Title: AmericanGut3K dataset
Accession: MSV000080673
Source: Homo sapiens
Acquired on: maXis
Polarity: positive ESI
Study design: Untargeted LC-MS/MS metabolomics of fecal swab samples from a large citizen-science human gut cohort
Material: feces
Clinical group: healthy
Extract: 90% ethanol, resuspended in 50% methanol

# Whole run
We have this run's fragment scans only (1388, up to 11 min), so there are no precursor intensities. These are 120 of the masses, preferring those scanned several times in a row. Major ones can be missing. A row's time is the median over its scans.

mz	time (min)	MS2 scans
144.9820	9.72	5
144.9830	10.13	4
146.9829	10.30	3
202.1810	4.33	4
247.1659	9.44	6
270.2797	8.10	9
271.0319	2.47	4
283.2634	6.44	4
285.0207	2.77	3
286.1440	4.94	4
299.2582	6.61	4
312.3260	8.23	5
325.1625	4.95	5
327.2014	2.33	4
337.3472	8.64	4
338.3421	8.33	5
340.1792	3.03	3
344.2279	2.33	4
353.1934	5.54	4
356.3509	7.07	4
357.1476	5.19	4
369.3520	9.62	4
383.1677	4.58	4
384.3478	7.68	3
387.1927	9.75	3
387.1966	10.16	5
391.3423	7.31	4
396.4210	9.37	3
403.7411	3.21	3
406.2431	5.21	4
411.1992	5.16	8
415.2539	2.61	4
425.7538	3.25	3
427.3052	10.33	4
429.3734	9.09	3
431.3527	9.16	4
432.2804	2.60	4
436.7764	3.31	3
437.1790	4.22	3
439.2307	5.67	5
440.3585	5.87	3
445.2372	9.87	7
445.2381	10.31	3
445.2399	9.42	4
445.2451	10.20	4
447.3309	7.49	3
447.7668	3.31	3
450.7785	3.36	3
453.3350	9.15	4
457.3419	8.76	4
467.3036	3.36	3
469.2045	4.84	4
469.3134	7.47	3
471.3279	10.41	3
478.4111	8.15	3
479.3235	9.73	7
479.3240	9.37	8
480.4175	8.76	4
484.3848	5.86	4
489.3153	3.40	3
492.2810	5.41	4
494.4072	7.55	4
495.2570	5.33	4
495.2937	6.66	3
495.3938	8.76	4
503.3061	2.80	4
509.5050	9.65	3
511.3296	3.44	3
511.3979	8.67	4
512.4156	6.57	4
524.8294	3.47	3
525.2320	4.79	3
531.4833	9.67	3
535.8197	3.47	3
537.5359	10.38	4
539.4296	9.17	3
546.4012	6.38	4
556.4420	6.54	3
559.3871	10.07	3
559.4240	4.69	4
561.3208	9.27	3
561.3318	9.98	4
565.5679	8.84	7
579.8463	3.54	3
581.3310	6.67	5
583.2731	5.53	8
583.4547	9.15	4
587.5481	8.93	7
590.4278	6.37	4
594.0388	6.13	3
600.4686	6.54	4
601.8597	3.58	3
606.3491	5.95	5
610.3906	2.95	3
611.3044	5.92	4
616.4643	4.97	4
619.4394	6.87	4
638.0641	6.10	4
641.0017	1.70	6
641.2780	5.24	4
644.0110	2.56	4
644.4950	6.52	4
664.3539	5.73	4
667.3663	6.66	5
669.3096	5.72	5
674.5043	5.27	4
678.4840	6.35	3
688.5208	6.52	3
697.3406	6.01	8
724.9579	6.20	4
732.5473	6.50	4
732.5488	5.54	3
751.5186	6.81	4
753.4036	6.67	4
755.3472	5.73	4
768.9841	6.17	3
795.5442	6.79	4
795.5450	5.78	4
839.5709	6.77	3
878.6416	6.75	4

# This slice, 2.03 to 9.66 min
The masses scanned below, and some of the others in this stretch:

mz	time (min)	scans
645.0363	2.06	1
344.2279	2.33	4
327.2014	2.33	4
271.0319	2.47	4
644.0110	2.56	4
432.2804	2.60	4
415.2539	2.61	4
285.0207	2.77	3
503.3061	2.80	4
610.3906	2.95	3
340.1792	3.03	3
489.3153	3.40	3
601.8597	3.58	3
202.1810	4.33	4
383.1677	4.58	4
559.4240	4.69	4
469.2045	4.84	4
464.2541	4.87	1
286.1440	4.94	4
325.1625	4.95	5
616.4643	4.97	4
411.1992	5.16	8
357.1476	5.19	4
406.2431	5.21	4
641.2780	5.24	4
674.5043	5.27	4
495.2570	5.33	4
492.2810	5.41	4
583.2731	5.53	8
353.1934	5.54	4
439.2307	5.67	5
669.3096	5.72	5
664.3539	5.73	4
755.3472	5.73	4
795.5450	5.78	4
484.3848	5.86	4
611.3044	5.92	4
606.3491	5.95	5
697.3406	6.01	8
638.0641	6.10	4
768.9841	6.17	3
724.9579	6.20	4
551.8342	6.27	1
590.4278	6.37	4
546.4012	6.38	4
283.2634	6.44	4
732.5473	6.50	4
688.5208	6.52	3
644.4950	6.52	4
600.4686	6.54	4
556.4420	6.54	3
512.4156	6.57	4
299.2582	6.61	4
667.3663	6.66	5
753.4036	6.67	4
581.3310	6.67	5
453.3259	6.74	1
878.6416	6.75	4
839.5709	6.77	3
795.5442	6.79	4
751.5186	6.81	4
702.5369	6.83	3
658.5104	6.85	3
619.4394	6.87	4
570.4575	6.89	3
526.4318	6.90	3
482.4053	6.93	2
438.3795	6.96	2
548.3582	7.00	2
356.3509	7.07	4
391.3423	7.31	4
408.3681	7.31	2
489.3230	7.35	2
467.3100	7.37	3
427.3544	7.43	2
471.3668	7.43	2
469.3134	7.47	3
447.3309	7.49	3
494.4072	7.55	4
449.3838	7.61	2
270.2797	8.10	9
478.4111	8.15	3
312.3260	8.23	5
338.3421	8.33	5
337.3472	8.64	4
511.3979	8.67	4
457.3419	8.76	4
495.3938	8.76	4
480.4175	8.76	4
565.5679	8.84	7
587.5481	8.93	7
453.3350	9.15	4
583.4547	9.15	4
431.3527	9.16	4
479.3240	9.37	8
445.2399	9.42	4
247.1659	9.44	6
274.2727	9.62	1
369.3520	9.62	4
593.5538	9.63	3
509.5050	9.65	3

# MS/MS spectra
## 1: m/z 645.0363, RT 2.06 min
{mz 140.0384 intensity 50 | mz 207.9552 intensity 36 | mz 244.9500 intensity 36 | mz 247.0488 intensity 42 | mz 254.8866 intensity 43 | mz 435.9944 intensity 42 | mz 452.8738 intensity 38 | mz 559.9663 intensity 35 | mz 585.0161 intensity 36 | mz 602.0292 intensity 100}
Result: Neutral losses: HNCO to 602.0292, C2H4O2 to 585.0161.

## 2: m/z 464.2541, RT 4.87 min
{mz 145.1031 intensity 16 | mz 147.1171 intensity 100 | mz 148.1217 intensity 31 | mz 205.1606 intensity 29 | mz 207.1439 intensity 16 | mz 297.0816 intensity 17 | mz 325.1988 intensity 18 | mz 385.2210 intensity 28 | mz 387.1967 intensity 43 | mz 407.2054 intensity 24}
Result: Low-mass fragments fit 147.1171 C11H15+.

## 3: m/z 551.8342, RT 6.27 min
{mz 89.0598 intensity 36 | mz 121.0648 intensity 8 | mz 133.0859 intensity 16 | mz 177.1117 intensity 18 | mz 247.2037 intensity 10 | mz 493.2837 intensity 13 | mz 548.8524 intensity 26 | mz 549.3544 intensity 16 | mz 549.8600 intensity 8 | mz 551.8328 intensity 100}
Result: Low-mass fragments fit 89.0598 C4H9O2+. Commonly read as 89.0598 (polyethylene glycol unit), though other structures fit.

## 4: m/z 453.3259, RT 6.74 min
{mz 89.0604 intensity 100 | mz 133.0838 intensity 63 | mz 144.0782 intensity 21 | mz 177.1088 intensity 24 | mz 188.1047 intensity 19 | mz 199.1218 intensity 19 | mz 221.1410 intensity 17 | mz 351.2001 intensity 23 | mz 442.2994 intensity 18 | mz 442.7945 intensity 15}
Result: Low-mass fragments fit 89.0604 C4H9O2+. Commonly read as 89.0604 (polyethylene glycol unit), though other structures fit.

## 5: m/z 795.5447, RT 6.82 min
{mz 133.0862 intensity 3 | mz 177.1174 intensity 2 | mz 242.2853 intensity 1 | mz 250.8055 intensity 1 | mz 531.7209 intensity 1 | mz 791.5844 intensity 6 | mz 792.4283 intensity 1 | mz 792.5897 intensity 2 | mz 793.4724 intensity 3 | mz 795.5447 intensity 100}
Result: Tentative composition C39H80NaO14+. This ion alone may not settle the call.

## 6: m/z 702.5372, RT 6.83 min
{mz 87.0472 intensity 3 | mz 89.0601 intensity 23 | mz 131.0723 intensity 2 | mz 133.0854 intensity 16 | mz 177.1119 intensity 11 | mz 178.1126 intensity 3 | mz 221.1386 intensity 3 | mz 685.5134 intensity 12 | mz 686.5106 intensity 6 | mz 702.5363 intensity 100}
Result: Likely formula C35H72O12 ([M+NH4]+, ion C35H76NO12+). This scan alone may not settle the call. Estimated probability 0.70.
Chance of each structure for C35H72O12 [M+NH4]+: CCCCCCCCCCCCCOCCOCCOCCOCCOCCOCCOCCOCCOCCOCCOCCO: 13%; CC(C)CCCCCCCCCCOCCOCCOCCOCCOCCOCCOCCOCCOCCOCCOCCO: 5%; none of these: 82%
Annotated peaks: 89.0601 C4H9O2+; 221.1386 C10H21O5+; 702.5363 precursor

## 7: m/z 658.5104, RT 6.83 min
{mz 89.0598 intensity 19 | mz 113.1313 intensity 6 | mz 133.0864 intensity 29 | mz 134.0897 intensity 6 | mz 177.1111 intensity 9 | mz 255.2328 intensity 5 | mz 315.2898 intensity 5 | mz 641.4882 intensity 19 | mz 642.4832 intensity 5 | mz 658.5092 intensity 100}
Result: [M+NH4]+ of C33H68O11; a weak lead is C13-Alcohol-10-ethoxylate, CCCCCCCCCCCCCOCCOCCOCCOCCOCCOCCOCCOCCOCCOCCO or something close to it. Estimated probability 0.51. Likely class: Organooxygen compounds.
Chance of each structure for C33H68O11 [M+NH4]+: C13-Alcohol-10-ethoxylate, CCCCCCCCCCCCCOCCOCCOCCOCCOCCOCCOCCOCCOCCOCCO: 40%; CC(C)CCCCCCCCCCOCCOCCOCCOCCOCCOCCOCCOCCOCCOCCO: 7%; none of these: 53%
Annotated peaks: 89.0598 C4H9O2+; 113.1313 C8H17+; 255.2328 C16H31O2+; 315.2898 C19H39O3+; 658.5092 precursor

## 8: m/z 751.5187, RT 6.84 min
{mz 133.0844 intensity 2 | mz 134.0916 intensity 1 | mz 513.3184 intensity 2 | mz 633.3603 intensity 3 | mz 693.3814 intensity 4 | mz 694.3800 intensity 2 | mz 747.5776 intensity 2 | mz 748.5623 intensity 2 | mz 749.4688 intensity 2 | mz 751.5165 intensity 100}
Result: Tentative composition C37H76NaO13+. This ion alone may not settle the call.

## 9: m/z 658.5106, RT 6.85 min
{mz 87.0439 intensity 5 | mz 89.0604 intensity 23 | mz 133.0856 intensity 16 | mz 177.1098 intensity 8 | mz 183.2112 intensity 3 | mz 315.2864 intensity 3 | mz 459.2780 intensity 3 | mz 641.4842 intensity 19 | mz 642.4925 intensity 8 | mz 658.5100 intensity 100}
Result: [M+NH4]+ of C33H68O11; a weak lead is C13-Alcohol-10-ethoxylate, CCCCCCCCCCCCCOCCOCCOCCOCCOCCOCCOCCOCCOCCOCCO or something close to it. Estimated probability 0.52. Likely class: Organooxygen compounds.
Chance of each structure for C33H68O11 [M+NH4]+: C13-Alcohol-10-ethoxylate, CCCCCCCCCCCCCOCCOCCOCCOCCOCCOCCOCCOCCOCCOCCO: 40%; CC(C)CCCCCCCCCCOCCOCCOCCOCCOCCOCCOCCOCCOCCOCCO: 7%; none of these: 53%
Annotated peaks: 87.0439 C4H7O2+; 89.0604 C4H9O2+; 183.2112 C13H27+; 459.2780 C20H43O11+; 641.4842 C33H69O11+ (NH3 lost)

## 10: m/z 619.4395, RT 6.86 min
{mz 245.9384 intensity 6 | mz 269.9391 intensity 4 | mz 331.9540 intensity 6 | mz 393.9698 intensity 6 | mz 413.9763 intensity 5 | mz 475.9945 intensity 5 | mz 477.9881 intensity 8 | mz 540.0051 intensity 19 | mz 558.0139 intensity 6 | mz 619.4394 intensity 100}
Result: Ion formula C31H64NaO10+; adduct and structure open. This ion alone may not settle the call.

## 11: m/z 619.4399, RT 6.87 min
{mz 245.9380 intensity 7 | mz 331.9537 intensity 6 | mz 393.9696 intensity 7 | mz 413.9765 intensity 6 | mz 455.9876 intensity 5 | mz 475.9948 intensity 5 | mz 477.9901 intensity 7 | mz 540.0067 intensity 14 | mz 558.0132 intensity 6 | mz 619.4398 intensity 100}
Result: Ion formula C31H64NaO10+; adduct and structure open. This ion alone may not settle the call.

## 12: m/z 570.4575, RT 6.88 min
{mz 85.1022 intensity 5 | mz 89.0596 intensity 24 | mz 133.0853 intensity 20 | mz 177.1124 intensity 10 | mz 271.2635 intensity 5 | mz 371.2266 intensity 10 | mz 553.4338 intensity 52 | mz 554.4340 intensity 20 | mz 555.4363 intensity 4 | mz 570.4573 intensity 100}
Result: Ion formula C29H64NO9+; adduct and structure open. This scan alone may not settle the call.

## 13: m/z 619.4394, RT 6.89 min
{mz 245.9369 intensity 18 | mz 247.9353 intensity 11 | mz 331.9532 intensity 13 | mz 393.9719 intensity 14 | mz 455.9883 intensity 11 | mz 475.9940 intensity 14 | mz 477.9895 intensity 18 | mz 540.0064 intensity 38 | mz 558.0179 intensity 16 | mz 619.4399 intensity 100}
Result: Ion formula C31H64NaO10+; adduct and structure open. This ion alone may not settle the call. Some main peaks are unassigned, so the spectrum may be mixed.

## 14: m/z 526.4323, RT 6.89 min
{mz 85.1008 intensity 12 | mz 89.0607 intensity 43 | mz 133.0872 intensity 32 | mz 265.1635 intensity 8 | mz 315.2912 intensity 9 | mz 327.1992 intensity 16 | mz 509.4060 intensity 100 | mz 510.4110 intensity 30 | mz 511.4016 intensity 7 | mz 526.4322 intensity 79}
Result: Tentative composition C27H60NO8+. This ion alone may not settle the call. Estimated probability 0.71.
Annotated peaks: 85.1008 C6H13+; 265.1635 C12H25O6+; 327.1992 C14H31O8+; 509.4060 C27H57O8+ (NH3 lost); 526.4322 precursor

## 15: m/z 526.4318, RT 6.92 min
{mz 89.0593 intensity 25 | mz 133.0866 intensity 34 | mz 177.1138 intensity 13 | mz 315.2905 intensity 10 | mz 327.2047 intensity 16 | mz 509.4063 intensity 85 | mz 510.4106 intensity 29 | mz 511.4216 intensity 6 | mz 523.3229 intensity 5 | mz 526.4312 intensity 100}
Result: Likely formula C27H56O8 ([M+NH4]+, ion C27H60NO8+). Estimated probability 0.89. Likely class: Organooxygen compounds.
Chance of each structure for C27H56O8 [M+NH4]+: CCCCCCCCCCCCCOCCOCCOCCOCCOCCOCCOCCO: 23%; CC(C)CCCCCCCCCCOCCOCCOCCOCCOCCOCCOCCO: 16%; none of these: 61%
Annotated peaks: 509.4063 C27H57O8+ (NH3 lost); 526.4312 precursor

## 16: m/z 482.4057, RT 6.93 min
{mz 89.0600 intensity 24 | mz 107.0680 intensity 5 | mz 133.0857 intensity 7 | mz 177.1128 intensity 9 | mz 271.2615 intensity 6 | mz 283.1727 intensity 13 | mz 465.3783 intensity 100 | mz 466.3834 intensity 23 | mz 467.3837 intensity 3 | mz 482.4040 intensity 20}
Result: Likely formula C25H52O7 ([M+NH4]+, ion C25H56NO7+). Estimated probability 0.88. Likely class: Organooxygen compounds.
Chance of each structure for C25H52O7 [M+NH4]+: CCCCCCCCCCCCCOCCOCCOCCOCCOCCOCCO: 33%; CC(C)CCCCCCCCCCOCCOCCOCCOCCOCCOCCO: 15%; none of these: 52%
Annotated peaks: 283.1727 C12H27O7+; 465.3783 C25H53O7+ (NH3 lost); 482.4040 precursor

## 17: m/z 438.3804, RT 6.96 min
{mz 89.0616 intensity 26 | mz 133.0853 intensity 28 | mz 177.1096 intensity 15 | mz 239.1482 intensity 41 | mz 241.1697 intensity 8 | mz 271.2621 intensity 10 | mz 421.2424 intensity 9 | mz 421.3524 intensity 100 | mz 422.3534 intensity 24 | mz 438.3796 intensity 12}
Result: Tentative composition C23H52NO6+. The call may need more than this one scan. Estimated probability 0.54.
Chance of each structure for C23H48O6 [M+NH4]+: 2-[2-[2-[2-(2-tridecoxyethoxy)ethoxy]ethoxy]ethoxy]ethanol, CCCCCCCCCCCCCOCCOCCOCCOCCOCCO: 13%; none of these: 87%
Annotated peaks: 239.1482 C10H23O6+; 421.3524 C23H49O6+ (NH3 lost); 438.3796 precursor

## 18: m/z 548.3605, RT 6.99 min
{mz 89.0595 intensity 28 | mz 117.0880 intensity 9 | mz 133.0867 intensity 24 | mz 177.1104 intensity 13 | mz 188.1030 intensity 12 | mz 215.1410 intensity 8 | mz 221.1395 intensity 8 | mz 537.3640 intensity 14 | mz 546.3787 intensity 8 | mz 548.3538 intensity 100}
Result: Low-mass fragments fit 89.0595 C4H9O2+. Commonly read as 89.0595 (polyethylene glycol unit), though other structures fit.

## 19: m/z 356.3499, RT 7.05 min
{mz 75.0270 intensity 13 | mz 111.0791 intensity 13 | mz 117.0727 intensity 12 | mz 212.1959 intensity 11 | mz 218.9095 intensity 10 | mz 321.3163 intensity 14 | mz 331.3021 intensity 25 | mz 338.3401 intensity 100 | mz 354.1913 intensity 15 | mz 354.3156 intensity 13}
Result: Likely formula C22H45NO2 ([M+H]+, ion C22H46NO2+). This scan alone may not settle the call. Estimated probability 0.71.
Chance of each structure for C22H45NO2 [M+H]+: 6-(hexadecylamino)hexanoic acid, CCCCCCCCCCCCCCCCNCCCCCC(=O)O: 4%; N-butyl-12-hydroxyoctadecanamide, CCCCCCC(O)CCCCCCCCCCC(=O)NCCCC: 3%; N-(4-hydroxybutyl)octadecanamide, CCCCCCCCCCCCCCCCCC(=O)NCCCCO: 3%; none of these: 90%
Annotated peaks: 321.3163 C22H41O+ (H2O + NH3 lost); 338.3401 C22H44NO+ (H2O lost)

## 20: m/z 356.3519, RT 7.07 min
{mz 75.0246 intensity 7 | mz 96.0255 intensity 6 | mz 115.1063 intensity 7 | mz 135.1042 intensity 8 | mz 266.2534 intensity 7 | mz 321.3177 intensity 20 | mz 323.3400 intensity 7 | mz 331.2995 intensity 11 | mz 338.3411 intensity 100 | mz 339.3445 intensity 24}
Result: Likely formula C22H45NO2 ([M+H]+, ion C22H46NO2+). Estimated probability 0.89.
Annotated peaks: 338.3411 C22H44NO+ (H2O lost)

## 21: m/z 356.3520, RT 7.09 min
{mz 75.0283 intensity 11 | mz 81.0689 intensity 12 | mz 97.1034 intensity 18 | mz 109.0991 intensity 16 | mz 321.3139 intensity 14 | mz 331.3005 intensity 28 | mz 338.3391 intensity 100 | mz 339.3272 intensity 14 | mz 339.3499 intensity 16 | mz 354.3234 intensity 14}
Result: Likely formula C22H45NO2 ([M+H]+, ion C22H46NO2+). Estimated probability 0.82.
Annotated peaks: 81.0689 C6H9+; 321.3139 C22H41O+ (H2O + NH3 lost); 338.3391 C22H44NO+ (H2O lost); 339.3272 C22H43O2+ (NH3 lost)

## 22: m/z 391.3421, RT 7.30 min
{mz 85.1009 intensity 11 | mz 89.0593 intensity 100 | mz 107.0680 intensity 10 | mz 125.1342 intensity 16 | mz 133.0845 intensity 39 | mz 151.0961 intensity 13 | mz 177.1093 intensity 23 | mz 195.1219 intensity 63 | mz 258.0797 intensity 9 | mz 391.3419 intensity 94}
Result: Likely formula C22H46O5 ([M+H]+, ion C22H47O5+). This scan alone may not settle the call. Estimated probability 0.71.
Chance of each structure for C22H46O5 [M+H]+: 2-[2-[2-(2-tetradecoxyethoxy)ethoxy]ethoxy]ethanol, CCCCCCCCCCCCCCOCCOCCOCCOCCO: 29%; 2-[2-[2-(2-tetradecan-6-yloxyethoxy)ethoxy]ethoxy]ethanol, CCCCCCCCC(CCCCC)OCCOCCOCCOCCO: 4%; none of these: 67%
Annotated peaks: 85.1009 C6H13+; 151.0961 C6H15O4+; 195.1219 C8H19O5+; 391.3419 precursor

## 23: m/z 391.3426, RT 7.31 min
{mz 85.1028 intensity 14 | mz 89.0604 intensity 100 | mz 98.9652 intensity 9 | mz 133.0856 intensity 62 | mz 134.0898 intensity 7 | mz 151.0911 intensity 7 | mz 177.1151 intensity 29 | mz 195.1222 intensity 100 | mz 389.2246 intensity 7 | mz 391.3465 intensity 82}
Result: Low-mass fragments fit 89.0604 C4H9O2+. Commonly read as 89.0604 (polyethylene glycol unit), though other structures fit. Tentative formulas, best first: C22H47O5+, score 0.40.

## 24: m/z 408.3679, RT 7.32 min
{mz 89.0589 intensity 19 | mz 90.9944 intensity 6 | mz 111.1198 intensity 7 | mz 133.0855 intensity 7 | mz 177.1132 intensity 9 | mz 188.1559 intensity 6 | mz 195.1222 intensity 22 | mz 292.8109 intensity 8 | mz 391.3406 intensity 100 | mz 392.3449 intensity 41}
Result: Elutes with scan 22, and the two masses fit one molecule, C22H46O5, as [M+H]+ there and [M+NH4]+ here. So this ion is probably C22H50NO5+.
Chance of each structure for C22H46O5 [M+NH4]+: 2-[2-[2-(2-tetradecoxyethoxy)ethoxy]ethoxy]ethanol, CCCCCCCCCCCCCCOCCOCCOCCOCCO: 24%; none of these: 76%
Annotated peaks: 195.1222 C8H19O5+; 391.3406 C22H47O5+ (NH3 lost)

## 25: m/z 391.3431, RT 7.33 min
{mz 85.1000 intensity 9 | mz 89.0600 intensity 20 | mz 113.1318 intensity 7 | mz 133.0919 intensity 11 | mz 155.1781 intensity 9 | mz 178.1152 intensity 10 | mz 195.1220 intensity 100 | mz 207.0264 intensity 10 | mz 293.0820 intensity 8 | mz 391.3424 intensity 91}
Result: Likely formula C22H46O5 ([M+H]+, ion C22H47O5+). This scan alone may not settle the call. Estimated probability 0.71.
Chance of each structure for C22H46O5 [M+H]+: 2-[2-[2-(2-tetradecoxyethoxy)ethoxy]ethoxy]ethanol, CCCCCCCCCCCCCCOCCOCCOCCOCCO: 29%; 2-[2-[2-(2-tetradecan-6-yloxyethoxy)ethoxy]ethoxy]ethanol, CCCCCCCCC(CCCCC)OCCOCCOCCOCCO: 4%; none of these: 67%
Annotated peaks: 85.1000 C6H13+; 113.1318 C8H17+; 155.1781 C11H23+; 195.1220 C8H19O5+; 391.3424 precursor

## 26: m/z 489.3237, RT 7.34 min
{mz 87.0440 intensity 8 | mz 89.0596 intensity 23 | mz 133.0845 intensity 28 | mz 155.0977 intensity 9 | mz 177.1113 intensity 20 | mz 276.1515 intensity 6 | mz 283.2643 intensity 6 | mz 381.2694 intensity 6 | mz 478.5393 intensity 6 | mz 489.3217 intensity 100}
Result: Low-mass fragments fit 89.0596 C4H9O2+, 87.0440 C4H7O2+. Commonly read as 89.0596 (polyethylene glycol unit), though other structures fit.

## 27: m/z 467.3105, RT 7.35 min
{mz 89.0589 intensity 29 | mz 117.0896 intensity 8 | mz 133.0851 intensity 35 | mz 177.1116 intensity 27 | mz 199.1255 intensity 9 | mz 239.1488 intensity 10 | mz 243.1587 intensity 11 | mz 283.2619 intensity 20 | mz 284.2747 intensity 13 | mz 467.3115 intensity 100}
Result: Tentative composition C23H48O7P+. This scan alone may not settle the call. Estimated probability 0.66.
Chance of each structure for C23H47O7P [M+H]+: CCCCCCCCCCCCCCCCCCOCC(COP(=O)(O)C(=O)O)OC: 24%; [(2S)-3-methoxy-2-octadecoxypropoxy]carbonylphosphonic acid, CCCCCCCCCCCCCCCCCCOC(COC)COC(=O)P(=O)(O)O: 3%; none of these: 73%
Annotated peaks: 89.0589 C4H9O2+; 243.1587 C13H23O4+; 283.2619 C18H35O2+; 467.3115 precursor

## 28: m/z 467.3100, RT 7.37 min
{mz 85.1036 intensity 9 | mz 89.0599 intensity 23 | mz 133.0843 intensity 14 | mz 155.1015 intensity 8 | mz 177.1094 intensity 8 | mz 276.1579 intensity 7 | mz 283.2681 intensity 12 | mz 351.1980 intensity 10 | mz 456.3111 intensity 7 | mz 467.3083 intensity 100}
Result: Low-mass fragments fit 89.0599 C4H9O2+. Commonly read as 89.0599 (polyethylene glycol unit), though other structures fit.

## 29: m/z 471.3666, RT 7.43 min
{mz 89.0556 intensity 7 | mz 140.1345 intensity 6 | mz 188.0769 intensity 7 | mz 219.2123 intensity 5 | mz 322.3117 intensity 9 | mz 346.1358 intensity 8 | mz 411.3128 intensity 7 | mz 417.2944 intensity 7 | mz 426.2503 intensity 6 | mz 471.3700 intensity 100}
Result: Tentative composition C27H51O6+. This scan alone may not settle the call.

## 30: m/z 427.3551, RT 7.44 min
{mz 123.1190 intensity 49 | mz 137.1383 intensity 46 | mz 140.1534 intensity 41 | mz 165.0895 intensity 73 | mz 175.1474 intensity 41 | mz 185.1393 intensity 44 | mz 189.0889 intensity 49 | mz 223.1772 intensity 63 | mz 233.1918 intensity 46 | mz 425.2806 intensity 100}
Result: Ion formula C29H47O2+; adduct and structure open. This scan alone may not settle the call.

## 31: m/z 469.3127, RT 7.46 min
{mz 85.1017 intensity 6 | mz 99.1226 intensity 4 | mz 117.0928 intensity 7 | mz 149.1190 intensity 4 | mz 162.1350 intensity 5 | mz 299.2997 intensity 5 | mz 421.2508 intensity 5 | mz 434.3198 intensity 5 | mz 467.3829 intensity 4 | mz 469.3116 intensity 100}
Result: Tentative composition C26H45O7+. This scan alone may not settle the call.

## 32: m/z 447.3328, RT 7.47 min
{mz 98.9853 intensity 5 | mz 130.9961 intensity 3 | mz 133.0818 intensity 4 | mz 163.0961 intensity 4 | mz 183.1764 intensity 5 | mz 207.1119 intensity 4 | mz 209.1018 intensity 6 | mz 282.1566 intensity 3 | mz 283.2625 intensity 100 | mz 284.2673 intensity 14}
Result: Tentative composition C24H47O7+. This scan alone may not settle the call. Estimated probability 0.78.
Chance of each structure for C24H46O7 [M+H]+: 2-[2-[2-(2-hexadecanoyloxyethoxy)ethoxy]ethoxy]acetic acid, CCCCCCCCCCCCCCCC(=O)OCCOCCOCCOCC(=O)O: 15%; CCCCCCC(O)CCCCCCCCCCC(=O)OC(CO)C1OCC(O)C1O: 3%; CCCCCCCCCCCCCCCC(=O)OCCOCC(O)C1OCC(O)C1O: 3%; none of these: 79%
Annotated peaks: 209.1018 C8H17O6+; 283.2625 C18H35O2+

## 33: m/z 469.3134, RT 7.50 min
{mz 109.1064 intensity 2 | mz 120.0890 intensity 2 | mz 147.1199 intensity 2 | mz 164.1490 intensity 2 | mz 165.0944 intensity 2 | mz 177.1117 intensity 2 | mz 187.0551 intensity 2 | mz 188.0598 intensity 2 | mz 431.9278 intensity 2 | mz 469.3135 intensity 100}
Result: Tentative composition C26H45O7+. This scan alone may not settle the call.

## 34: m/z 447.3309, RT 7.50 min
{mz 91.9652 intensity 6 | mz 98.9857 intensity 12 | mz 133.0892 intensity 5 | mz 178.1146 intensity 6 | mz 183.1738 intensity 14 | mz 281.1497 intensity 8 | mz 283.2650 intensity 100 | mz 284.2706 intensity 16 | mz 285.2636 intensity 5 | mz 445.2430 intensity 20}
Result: Tentative composition C24H47O7+. This scan alone may not settle the call.

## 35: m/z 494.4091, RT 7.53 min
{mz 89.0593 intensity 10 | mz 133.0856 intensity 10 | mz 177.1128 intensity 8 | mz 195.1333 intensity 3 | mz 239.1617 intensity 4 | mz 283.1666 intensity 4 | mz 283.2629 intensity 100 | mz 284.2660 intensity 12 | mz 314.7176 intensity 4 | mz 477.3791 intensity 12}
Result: Ion formula C26H56NO7+; adduct and structure open. Some main peaks are unassigned, so the spectrum may be mixed.

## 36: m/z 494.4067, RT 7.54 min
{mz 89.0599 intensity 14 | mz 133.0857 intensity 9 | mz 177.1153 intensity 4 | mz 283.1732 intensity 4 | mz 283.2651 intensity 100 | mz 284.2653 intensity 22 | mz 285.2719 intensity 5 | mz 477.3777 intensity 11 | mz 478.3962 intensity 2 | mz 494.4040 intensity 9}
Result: Ion formula C26H56NO7+; adduct and structure open. Some main peaks are unassigned, so the spectrum may be mixed.

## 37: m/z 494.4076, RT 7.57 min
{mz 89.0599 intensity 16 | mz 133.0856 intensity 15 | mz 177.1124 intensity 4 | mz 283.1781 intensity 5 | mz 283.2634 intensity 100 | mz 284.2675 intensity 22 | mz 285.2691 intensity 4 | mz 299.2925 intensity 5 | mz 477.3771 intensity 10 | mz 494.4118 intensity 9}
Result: Ion formula C26H56NO7+; adduct and structure open. Some main peaks are unassigned, so the spectrum may be mixed.

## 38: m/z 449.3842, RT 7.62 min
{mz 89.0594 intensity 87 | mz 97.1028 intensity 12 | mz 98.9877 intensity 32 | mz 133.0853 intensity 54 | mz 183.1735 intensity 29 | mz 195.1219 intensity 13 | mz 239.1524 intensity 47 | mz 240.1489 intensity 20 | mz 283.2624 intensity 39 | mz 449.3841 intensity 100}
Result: Tentative composition C25H53O6+.

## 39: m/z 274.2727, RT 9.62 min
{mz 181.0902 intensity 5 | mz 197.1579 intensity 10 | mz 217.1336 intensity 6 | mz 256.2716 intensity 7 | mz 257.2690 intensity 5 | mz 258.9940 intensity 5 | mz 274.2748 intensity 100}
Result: Tentative composition C16H36NO2+. This scan alone may not settle the call.

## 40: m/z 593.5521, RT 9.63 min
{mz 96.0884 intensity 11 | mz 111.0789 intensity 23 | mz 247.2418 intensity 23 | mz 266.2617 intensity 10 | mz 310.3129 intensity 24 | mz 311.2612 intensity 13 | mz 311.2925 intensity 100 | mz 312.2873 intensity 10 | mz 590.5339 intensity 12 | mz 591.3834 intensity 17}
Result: Tentative composition C38H73O4+. Estimated probability 0.60.
Annotated peaks: 247.2418 C18H31+; 311.2925 C20H39O2+

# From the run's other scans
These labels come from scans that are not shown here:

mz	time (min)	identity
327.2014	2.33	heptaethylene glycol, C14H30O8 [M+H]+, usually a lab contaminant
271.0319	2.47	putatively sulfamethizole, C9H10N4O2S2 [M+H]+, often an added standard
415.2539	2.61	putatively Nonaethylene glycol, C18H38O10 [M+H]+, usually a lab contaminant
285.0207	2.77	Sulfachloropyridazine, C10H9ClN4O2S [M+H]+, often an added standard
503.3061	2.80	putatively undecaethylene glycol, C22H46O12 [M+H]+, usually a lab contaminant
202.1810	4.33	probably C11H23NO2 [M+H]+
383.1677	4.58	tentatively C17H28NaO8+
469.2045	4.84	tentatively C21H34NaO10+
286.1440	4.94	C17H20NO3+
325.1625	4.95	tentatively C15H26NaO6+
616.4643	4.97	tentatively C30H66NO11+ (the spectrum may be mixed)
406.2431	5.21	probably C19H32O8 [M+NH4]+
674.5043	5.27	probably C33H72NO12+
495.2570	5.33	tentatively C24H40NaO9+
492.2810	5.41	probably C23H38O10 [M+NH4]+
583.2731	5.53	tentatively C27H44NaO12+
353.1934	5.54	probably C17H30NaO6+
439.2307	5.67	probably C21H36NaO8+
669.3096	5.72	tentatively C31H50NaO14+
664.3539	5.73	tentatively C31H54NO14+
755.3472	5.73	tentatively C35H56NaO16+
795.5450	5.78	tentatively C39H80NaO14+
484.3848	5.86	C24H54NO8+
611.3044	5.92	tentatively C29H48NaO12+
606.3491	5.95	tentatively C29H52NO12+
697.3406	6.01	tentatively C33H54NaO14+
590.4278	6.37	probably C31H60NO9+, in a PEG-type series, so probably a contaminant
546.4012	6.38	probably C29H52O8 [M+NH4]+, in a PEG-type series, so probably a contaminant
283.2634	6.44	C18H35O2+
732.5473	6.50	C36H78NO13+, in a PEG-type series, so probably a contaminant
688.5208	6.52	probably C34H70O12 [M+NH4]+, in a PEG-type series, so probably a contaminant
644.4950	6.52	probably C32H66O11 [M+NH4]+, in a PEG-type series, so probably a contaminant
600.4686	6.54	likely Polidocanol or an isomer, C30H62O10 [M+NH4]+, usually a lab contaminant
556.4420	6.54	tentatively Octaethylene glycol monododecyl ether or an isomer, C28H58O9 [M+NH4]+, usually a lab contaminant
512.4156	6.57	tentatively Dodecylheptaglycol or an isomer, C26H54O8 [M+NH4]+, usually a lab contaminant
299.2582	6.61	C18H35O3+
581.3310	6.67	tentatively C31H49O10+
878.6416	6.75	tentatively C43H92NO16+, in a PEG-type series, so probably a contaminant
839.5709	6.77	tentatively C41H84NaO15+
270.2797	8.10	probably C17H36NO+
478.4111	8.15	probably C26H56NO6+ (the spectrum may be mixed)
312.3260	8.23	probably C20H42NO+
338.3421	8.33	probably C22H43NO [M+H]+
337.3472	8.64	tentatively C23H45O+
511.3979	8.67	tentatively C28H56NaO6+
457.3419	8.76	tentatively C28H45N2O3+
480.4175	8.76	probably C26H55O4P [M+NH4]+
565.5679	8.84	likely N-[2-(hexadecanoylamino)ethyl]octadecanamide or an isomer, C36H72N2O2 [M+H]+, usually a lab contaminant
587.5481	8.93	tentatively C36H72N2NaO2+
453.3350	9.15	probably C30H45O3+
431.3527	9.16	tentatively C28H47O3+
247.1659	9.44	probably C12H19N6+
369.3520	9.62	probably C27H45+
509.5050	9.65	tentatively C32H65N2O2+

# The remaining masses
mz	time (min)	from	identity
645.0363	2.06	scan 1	unknown
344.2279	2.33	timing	probably [M+NH4]+ of the molecule that gives 327.2014 (heptaethylene glycol), usually a lab contaminant
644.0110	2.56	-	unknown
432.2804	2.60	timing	probably [M+NH4]+ of the molecule that gives 415.2539 (putatively Nonaethylene glycol), usually a lab contaminant
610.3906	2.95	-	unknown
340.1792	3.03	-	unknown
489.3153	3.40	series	likely an ethoxylated polymer, in a series 44.026 Da apart in neutral mass
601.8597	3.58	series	likely an ethoxylated polymer, in a series 44.026 Da apart in neutral mass
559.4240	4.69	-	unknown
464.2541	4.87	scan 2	unknown
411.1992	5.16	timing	probably [M+Na]+ of the molecule that gives 406.2431 (C19H32O8)
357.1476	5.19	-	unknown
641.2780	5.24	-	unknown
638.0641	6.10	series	likely an ethoxylated polymer, in a series 44.026 Da apart in neutral mass
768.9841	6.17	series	likely an ethoxylated polymer, in a series 44.026 Da apart in neutral mass
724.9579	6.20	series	likely an ethoxylated polymer, in a series 44.026 Da apart in neutral mass
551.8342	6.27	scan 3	unknown
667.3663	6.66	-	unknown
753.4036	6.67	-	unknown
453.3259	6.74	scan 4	unknown
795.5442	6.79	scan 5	tentatively C39H80NaO14+
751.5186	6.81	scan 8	tentatively C37H76NaO13+
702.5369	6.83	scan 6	probably C35H72O12 [M+NH4]+, in a PEG-type series, so probably a contaminant
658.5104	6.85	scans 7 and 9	tentatively C13-Alcohol-10-ethoxylate or an isomer, C33H68O11 [M+NH4]+, usually a lab contaminant
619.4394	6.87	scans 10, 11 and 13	probably C31H64NaO10+
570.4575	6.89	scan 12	probably C29H64NO9+, in a PEG-type series, so probably a contaminant
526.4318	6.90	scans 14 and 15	probably C27H56O8 [M+NH4]+, in a PEG-type series, so probably a contaminant
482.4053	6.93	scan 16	probably C25H52O7 [M+NH4]+, in a PEG-type series, so probably a contaminant
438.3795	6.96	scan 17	tentatively C23H52NO6+, in a PEG-type series, so probably a contaminant
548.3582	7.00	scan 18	unknown
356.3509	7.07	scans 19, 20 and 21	probably C22H45NO2 [M+H]+
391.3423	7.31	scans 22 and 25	probably C22H46O5 [M+H]+
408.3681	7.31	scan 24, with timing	probably [M+NH4]+ of the molecule that gives 391.3423 (C22H46O5)
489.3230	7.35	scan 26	unknown
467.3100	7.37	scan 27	tentatively C23H48O7P+
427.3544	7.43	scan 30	probably C29H47O2+
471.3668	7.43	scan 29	tentatively C27H51O6+
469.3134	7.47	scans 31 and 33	tentatively C26H45O7+
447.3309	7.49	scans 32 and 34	tentatively C24H47O7+
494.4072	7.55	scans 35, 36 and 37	probably C26H56NO7+ (the spectrum may be mixed)
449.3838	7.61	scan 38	tentatively C25H53O6+
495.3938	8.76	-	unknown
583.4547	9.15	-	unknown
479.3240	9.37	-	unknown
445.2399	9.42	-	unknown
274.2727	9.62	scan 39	tentatively C16H36NO2+
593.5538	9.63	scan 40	tentatively C38H73O4+

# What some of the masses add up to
- At 2.33 min, 2 masses probably come from one molecule, heptaethylene glycol (C14H30O8), usually a lab contaminant: 327.2014 [M+H]+ and 344.2279 [M+NH4]+.
- At 2.61 min, 2 masses probably come from one molecule, putatively Nonaethylene glycol (C18H38O10), usually a lab contaminant: 415.2539 [M+H]+ and 432.2804 [M+NH4]+.
- At 5.21 min, 2 masses probably come from one molecule, C19H32O8: 406.2431 [M+NH4]+ and 411.1992 [M+Na]+.
- At 7.31 min, 2 masses probably come from one molecule, C22H46O5: 391.3423 [M+H]+ and 408.3681 [M+NH4]+.